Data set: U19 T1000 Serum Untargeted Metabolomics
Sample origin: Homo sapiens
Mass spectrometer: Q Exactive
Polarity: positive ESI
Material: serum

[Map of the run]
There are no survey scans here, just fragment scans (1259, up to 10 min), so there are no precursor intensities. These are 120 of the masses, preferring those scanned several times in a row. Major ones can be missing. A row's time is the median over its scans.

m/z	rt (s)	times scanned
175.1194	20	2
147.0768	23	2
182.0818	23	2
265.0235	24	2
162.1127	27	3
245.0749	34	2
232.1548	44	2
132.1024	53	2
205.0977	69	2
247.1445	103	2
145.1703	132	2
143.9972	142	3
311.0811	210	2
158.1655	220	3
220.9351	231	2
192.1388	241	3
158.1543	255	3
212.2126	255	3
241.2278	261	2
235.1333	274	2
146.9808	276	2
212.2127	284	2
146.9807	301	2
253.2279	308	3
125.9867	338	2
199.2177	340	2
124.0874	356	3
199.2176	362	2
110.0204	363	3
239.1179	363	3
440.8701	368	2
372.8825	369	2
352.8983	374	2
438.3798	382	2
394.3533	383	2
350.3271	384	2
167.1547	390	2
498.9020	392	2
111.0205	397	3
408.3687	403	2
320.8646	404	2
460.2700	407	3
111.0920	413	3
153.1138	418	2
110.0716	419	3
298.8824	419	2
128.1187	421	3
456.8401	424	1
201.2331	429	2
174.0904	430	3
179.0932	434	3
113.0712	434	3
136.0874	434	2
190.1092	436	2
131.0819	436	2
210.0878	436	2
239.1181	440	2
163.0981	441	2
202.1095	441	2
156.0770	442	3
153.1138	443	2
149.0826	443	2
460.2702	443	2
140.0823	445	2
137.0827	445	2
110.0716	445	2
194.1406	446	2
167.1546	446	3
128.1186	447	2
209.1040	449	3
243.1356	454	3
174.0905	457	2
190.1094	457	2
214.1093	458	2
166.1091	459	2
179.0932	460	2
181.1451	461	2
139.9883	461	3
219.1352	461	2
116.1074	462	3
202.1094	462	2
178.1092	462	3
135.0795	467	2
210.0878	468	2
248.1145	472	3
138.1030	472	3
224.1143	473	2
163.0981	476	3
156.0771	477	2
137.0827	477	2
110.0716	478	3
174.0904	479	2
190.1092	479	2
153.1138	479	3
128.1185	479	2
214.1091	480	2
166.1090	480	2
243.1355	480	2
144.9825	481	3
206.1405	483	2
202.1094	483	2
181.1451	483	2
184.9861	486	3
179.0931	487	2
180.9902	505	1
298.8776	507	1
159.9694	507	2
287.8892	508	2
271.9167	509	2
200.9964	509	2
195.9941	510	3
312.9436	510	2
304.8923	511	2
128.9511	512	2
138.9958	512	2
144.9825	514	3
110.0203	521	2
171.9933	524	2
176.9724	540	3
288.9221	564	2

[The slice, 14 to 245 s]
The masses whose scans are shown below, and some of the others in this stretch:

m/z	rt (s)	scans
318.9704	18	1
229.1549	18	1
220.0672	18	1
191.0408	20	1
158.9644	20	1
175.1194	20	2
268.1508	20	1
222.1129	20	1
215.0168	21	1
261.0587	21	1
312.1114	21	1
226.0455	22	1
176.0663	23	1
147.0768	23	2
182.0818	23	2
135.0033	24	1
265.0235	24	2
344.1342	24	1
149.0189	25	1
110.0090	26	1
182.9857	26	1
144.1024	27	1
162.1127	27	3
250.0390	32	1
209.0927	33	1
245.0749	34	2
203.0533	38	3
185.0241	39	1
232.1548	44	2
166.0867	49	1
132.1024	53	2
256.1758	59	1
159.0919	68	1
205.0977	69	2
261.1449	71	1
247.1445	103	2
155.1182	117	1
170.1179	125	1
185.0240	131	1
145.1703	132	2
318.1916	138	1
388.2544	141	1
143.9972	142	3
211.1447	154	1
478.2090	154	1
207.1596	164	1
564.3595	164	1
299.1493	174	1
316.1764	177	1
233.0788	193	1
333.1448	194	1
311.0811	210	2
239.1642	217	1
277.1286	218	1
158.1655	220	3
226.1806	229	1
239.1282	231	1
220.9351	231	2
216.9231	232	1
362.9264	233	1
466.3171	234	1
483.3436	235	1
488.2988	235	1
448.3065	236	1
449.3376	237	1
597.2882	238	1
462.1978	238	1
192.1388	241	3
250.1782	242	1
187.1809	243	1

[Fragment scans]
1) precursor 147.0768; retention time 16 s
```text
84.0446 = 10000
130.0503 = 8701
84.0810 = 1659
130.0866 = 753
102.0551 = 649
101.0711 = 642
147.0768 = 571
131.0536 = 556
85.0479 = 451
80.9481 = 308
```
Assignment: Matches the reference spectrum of Glutamine. Formula C5H10N2O3, ion [M+H]+, structure N=C(O)CCC(N)C(=O)O. No standard was run, so an isomer is possible. Belongs to Organic acids and derivatives > Carboxylic acids and derivatives.
Fragment ions: 84.0446 C4H6NO+ (CH5NO2 lost) | 101.0711 C4H9N2O+ (CH2O2 lost) | 102.0551 C4H8NO2+ (CH3NO lost) | 130.0503 C5H8NO3+ (NH3 lost) | 147.0768 C5H11N2O3+ precursor

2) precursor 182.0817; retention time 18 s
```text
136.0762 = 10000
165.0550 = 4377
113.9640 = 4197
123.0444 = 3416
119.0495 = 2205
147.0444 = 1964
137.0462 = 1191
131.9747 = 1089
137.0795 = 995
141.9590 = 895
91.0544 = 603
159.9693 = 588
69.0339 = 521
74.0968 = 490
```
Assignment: Best structure, with high confidence: Tyrosine, NC(Cc1ccc(O)cc1)C(=O)O (C9H11NO3, [M+H]+). (p = 0.93). Likely class: Carboxylic acids and derivatives.
Fragment ions: 69.0339 C4H5O+ | 91.0544 C7H7+ benzyl/tropylium | 119.0495 C8H7O+ (CH5NO2 lost) | 123.0444 C7H7O2+ (C2H5NO lost) | 136.0762 C8H10NO+ tyrosine immonium | 147.0444 C9H7O2+ (H2O + NH3 lost) | 165.0550 C9H9O3+ (NH3 lost)
Structure candidates for C9H11NO3 [M+H]+, most likely first: Tyrosine, NC(Cc1ccc(O)cc1)C(=O)O: 93% | other: 7%

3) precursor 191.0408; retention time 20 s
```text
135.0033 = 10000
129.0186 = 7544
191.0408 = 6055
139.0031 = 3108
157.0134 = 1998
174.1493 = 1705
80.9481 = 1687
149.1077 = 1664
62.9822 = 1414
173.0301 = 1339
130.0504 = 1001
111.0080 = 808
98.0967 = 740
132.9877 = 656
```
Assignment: Comes out with scan 1, and the two masses fit one molecule, C5H10N2O3, as [M+H]+ there and [M+2Na-H]+ here. From this scan alone: Mass differences fit H2O to 173.0301. Fragments with one fitting formula: 129.0186 C5H5O4+.

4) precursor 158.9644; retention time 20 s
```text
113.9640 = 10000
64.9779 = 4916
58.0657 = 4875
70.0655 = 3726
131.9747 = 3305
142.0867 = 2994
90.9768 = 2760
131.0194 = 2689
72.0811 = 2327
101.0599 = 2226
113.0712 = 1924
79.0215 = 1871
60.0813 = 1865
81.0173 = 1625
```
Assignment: Likely salt cluster ion. This scan alone may not settle the call. (p = 0.78)

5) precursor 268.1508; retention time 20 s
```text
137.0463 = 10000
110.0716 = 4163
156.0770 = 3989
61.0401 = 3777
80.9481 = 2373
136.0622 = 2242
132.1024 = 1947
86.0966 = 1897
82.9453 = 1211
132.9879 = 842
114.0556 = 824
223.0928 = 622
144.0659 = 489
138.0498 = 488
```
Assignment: Fragments with one fitting formula: 137.0463 C5H5N4O+, 136.0622 C5H6N5+, 132.1024 C6H14NO2+, 114.0556 C5H8NO2+, 86.0966 C5H12N+. Possible markers: 136.0622 (protonated adenine), 86.0966 (leucine or isoleucine immonium).

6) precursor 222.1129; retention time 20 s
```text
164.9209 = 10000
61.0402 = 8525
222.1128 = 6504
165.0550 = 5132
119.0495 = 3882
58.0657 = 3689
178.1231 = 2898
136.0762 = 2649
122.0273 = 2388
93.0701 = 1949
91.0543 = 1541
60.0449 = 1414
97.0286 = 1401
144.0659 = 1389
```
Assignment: Ion formula C12H16NO3+; adduct and structure open. (p = 1.00).
Fragment ions: 58.0657 C3H8N+ | 60.0449 C2H6NO+ | 91.0543 C7H7+ | 93.0701 C7H9+ | 97.0286 C5H5O2+ | 119.0495 C8H7O+ | 136.0762 C8H10NO+ (C4H6O2 lost) | 144.0659 C6H10NO3+ (C6H6 lost) | 165.0550 C9H9O3+ (C3H7N lost) | 178.1231 C11H16NO+ (CO2 lost) | 222.1128 C12H16NO3+ precursor

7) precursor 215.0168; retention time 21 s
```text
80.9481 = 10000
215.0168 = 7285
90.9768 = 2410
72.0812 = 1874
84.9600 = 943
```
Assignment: Likely inorganic or metal-containing ion. (p = 0.80)

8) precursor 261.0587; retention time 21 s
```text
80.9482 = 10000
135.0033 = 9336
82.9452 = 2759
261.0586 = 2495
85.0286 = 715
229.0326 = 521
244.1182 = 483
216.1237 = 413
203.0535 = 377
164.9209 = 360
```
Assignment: Ion formula probably C8H14NaO8+. Much of the strong signal is not assigned to this ion.

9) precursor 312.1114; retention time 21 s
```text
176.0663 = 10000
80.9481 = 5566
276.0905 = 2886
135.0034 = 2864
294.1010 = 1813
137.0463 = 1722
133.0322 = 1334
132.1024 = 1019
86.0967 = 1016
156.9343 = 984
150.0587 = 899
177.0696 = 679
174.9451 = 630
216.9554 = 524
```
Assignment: Ion formula probably C11H22NO7S+.

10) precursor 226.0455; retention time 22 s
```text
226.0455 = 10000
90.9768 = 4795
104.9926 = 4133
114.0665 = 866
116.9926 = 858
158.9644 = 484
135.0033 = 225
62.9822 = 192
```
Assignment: Comes out with scan 2, and together they fit one molecule, C9H11NO3, as [M+H]+ there and [M+2Na-H]+ here. Going by this scan only: Likely inorganic or metal-containing ion. (p = 0.80)

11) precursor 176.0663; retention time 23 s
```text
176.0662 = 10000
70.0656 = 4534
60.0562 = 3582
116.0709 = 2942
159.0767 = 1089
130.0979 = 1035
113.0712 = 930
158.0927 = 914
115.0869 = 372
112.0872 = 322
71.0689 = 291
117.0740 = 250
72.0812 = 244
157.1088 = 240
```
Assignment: Ion formula probably C5H10N3O4+. Possibly formed in the source. (p = 0.69).
Fragment ions: 70.0656 C4H8N+ | 72.0812 C4H10N+ | 176.0662 C5H10N3O4+ precursor

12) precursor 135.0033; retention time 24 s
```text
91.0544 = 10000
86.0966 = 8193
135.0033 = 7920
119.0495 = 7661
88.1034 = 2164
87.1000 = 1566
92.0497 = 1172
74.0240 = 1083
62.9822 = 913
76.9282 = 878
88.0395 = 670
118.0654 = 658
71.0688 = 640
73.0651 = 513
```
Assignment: No confident match or formula.

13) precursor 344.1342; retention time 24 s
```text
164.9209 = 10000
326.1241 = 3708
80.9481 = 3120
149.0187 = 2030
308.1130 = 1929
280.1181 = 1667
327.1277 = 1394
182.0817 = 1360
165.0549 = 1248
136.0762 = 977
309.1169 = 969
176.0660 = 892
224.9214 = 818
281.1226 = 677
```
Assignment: Ion formula C15H22NO8+; adduct and structure open. Much of the strong signal is not assigned to this ion.

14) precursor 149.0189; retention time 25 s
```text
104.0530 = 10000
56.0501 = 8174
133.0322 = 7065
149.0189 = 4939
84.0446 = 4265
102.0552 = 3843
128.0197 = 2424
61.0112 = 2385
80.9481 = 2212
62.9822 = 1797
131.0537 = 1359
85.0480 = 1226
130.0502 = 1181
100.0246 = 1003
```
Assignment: Unknown.

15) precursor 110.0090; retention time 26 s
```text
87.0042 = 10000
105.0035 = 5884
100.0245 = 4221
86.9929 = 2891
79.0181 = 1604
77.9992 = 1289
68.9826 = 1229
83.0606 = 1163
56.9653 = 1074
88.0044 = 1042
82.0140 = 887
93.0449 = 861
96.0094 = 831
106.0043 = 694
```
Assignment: Likely magnesium adduct ion: MgC3H4NO2+. (p = 0.94)

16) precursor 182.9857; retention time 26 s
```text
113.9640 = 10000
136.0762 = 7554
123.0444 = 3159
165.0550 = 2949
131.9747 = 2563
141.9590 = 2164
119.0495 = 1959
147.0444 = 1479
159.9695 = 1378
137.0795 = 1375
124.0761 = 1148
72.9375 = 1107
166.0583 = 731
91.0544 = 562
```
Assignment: Likely iron adduct ion: FeC5H7N2O2+. (p = 0.77)

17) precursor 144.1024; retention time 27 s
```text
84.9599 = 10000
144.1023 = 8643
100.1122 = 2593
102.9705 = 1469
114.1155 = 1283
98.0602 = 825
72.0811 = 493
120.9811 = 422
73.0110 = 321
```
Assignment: Ion formula probably C7H14NO2+. Much of the strong signal is not assigned to this ion.

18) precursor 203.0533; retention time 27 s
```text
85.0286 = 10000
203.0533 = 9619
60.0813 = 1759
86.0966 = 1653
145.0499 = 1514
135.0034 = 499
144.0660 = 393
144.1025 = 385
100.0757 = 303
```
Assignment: Fragments with one fitting formula: 85.0286 C4H5O2+. Possible markers: 85.0286 (the acylcarnitine marker).

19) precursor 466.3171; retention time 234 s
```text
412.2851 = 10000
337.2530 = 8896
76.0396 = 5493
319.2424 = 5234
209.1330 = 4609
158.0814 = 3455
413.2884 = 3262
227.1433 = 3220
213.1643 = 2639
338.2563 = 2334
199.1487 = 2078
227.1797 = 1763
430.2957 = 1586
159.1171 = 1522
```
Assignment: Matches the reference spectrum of glycocholic acid. Formula C26H43NO6, ion [M+H]+, structure CC(CCC(=O)NCC(=O)O)C1CCC2C3C(O)CC4CC(O)CCC4(C)C3CC(O)C12C. Compound class: Lipids and lipid-like molecules > Steroids and steroid derivatives.
Fragment ions: 76.0396 C2H6NO2+ | 158.0814 C7H12NO3+ (*C(C)CCC(=O)NCC(=O)O) | 159.1171 C12H15+ | 199.1487 C15H19+ | 209.1330 C16H17+ | 213.1643 C16H21+ | 227.1433 C16H19O+ | 227.1797 C17H23+ | 319.2424 C24H31+ | 337.2530 C24H33O+ | 412.2851 C26H38NO3+ (3 H2O lost) | 430.2957 C26H40NO4+ (2 H2O lost)

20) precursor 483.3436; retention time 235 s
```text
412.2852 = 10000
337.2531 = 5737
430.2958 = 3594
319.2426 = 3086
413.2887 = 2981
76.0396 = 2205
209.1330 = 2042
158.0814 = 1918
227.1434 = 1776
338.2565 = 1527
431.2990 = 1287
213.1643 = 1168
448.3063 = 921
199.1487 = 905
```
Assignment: Comes out with scan 19, and the two masses fit one molecule, C26H43NO6, as [M+H]+ there and [M+NH4]+ here. Level 2: glycocholic acid | C26H43NO6 | [M+NH4]+ | CC(CCC(=O)NCC(=O)O)C1CCC2C3C(O)CC4CC(O)CCC4(C)C3CC(O)C12C. Compound class: Lipids and lipid-like molecules / Steroids and steroid derivatives.
Fragment ions: 76.0396 C2H6NO2+ | 158.0814 C7H12NO3+ (*C(C)CCC(=O)NCC(=O)O) | 199.1487 C15H19+ | 209.1330 C16H17+ | 213.1643 C16H21+ | 227.1434 C16H19O+ | 319.2426 C24H31+ | 337.2531 C24H33O+ | 412.2852 C26H38NO3+ | 430.2958 C26H40NO4+ (2 H2O + NH3 lost)

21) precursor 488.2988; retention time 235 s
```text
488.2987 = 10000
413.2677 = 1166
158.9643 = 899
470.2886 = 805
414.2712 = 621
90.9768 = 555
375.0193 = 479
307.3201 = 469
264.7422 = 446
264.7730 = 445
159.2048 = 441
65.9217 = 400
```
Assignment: Comes out with scan 19, and together they fit one molecule, C26H43NO6, as [M+H]+ there and [M+Na]+ here. Tentatively glycocholic acid, CC(CCC(=O)NCC(=O)O)C1CCC2C3C(O)CC4CC(O)CCC4(C)C3CC(O)C12C or a related isomer (C26H43NO6, [M+Na]+).

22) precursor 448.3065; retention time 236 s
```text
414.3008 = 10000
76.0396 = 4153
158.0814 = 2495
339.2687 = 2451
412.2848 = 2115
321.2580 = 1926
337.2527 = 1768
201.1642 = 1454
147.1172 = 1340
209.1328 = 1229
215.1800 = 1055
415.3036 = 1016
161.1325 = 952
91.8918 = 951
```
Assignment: Ion formula C26H42NO5+; adduct and structure open. (p = 1.00). Likely class: Steroids and steroid derivatives.
Fragment ions: 76.0396 C2H6NO2+ | 147.1172 C11H15+ | 158.0814 C7H12NO3+ | 161.1325 C12H17+ | 201.1642 C15H21+ | 209.1328 C16H17+ | 215.1800 C16H23+ | 321.2580 C24H33+ | 337.2527 C24H33O+ | 339.2687 C24H35O+ | 412.2848 C26H38NO3+ (2 H2O lost)

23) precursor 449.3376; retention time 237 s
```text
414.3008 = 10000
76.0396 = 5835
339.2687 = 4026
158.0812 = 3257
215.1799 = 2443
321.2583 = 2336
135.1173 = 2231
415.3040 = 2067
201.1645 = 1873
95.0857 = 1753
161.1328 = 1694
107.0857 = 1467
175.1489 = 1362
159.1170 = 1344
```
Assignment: Ion formula probably C26H45N2O4+. (p = 0.54).
Fragment ions: 76.0396 C2H6NO2+ | 95.0857 C7H11+ | 107.0857 C8H11+ | 135.1173 C10H15+ | 158.0812 C7H12NO3+ | 159.1170 C12H15+ | 161.1328 C12H17+ | 175.1489 C13H19+ | 201.1645 C15H21+ | 215.1799 C16H23+ | 321.2583 C24H33+ | 339.2687 C24H35O+ | 414.3008 C26H40NO3+ (H2O + NH3 lost)
Structure candidates for C26H41NO4 [M+NH4]+, most likely first: CC(CCC(=O)NCC(=O)O)C1CCC2C3CC=C4CC(O)CCC4(C)C3CCC12C: 12% | other: 88%

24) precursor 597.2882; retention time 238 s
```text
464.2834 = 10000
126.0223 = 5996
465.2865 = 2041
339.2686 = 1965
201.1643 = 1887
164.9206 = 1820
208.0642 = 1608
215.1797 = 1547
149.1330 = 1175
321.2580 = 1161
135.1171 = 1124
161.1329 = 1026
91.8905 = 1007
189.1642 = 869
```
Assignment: Ion formula C26H49N2O9S2+; adduct and structure open. (p = 0.99). Likely class: Steroids and steroid derivatives.
Fragment ions: 126.0223 C2H8NO3S+ | 135.1171 C10H15+ | 149.1330 C11H17+ | 161.1329 C12H17+ | 189.1642 C14H21+ | 201.1643 C15H21+ | 208.0642 C7H14NO4S+ | 215.1797 C16H23+ | 339.2686 C24H35O+

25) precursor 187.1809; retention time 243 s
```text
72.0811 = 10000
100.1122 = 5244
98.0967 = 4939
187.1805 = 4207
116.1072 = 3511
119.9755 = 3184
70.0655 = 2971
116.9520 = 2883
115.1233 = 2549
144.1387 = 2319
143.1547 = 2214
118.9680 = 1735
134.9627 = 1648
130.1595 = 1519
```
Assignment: Ion formula probably C10H23N2O+. (p = 0.82).
Fragment ions: 70.0655 C4H8N+ | 72.0811 C4H10N+ | 98.0967 C6H12N+ (C4H11NO lost) | 100.1122 C6H14N+ (C4H9NO lost) | 115.1233 C6H15N2+ (C4H8O lost) | 116.1072 C6H14NO+ (C4H9N lost) | 130.1595 C8H20N+ (C2H3NO lost) | 143.1547 C8H19N2+ (C2H4O lost) | 144.1387 C8H18NO+ (C2H5N lost) | 187.1805 C10H23N2O+ precursor

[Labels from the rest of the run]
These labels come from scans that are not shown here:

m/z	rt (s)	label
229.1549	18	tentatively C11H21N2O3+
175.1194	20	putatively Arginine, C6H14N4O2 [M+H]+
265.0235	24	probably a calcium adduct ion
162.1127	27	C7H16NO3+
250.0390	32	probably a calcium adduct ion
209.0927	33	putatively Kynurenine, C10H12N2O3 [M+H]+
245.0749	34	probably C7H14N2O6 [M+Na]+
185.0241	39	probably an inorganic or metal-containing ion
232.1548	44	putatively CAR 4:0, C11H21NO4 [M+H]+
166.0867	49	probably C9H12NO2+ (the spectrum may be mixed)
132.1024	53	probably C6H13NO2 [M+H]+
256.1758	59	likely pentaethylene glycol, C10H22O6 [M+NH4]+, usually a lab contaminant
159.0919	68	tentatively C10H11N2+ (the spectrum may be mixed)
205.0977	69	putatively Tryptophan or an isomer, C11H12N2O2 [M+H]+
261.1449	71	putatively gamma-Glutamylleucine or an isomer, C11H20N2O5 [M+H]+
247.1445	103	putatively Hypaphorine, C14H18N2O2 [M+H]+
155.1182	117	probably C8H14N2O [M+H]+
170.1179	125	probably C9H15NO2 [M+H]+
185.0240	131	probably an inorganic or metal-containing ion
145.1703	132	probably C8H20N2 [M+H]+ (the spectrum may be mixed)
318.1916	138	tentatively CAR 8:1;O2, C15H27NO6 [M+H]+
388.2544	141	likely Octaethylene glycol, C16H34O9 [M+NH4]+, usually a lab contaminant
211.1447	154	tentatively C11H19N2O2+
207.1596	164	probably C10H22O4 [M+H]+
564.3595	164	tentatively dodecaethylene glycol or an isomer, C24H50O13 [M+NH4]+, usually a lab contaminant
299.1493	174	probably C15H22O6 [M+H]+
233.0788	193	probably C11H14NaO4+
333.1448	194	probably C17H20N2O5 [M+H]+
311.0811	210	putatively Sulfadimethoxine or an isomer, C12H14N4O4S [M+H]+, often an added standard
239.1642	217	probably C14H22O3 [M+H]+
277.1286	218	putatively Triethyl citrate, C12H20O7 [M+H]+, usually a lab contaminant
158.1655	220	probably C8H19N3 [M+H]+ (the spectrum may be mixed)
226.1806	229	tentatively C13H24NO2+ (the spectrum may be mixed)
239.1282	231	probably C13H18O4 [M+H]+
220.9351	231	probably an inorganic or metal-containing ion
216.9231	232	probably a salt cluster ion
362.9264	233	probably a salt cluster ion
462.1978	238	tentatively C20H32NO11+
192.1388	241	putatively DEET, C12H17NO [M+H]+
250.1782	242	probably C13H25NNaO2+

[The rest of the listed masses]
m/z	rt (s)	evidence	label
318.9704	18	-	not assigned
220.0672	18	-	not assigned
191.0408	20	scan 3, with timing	probably [M+2Na-H]+ of the molecule that gives 147.0768 (putatively Glutamine)
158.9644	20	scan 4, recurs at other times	probably a salt cluster ion (perhaps background, or a peak's tail)
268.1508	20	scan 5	not assigned
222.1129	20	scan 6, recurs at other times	C12H16NO3+ (perhaps background, or a peak's tail)
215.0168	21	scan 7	probably an inorganic or metal-containing ion
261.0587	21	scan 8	tentatively C8H14NaO8+ (the spectrum may be mixed)
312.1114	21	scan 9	tentatively C11H22NO7S+
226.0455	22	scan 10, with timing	probably [M+2Na-H]+ of the molecule that gives 182.0818 (Tyrosine)
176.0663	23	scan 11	tentatively C5H10N3O4+
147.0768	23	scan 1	putatively Glutamine, C5H10N2O3 [M+H]+
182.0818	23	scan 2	Tyrosine, C9H11NO3 [M+H]+
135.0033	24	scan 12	not assigned
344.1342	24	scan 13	probably C15H22NO8+ (the spectrum may be mixed)
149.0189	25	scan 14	not assigned
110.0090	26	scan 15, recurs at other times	probably a magnesium adduct ion (perhaps background, or a peak's tail)
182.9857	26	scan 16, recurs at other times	probably an iron adduct ion (perhaps background, or a peak's tail)
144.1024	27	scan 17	tentatively C7H14NO2+ (the spectrum may be mixed)
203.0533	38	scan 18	not assigned
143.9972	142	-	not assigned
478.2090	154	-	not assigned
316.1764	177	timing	probably [M+NH4]+ of the molecule that gives 299.1493 (C15H22O6)
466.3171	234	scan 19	putatively glycocholic acid, C26H43NO6 [M+H]+
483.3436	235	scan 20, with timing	probably [M+NH4]+ of the molecule that gives 466.3171 (putatively glycocholic acid)
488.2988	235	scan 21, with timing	probably [M+Na]+ of the molecule that gives 466.3171 (putatively glycocholic acid)
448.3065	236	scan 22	C26H42NO5+
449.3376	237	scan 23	tentatively C26H45N2O4+
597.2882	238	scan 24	C26H49N2O9S2+
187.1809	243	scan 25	tentatively C10H23N2O+

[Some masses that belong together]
- At 23 s, 2 masses probably come from one molecule, putatively Glutamine (C5H10N2O3): 147.0768 [M+H]+ and 191.0408 [M+2Na-H]+.
- At 23 s, 2 masses probably come from one molecule, Tyrosine (C9H11NO3): 182.0818 [M+H]+ and 226.0455 [M+2Na-H]+.
- At 174 s, 2 masses probably come from one molecule, C15H22O6: 299.1493 [M+H]+ and 316.1764 [M+NH4]+.
- At 234 s, 3 masses probably come from one molecule, putatively glycocholic acid (C26H43NO6): 466.3171 [M+H]+, 488.2988 [M+Na]+ and 483.3436 [M+NH4]+.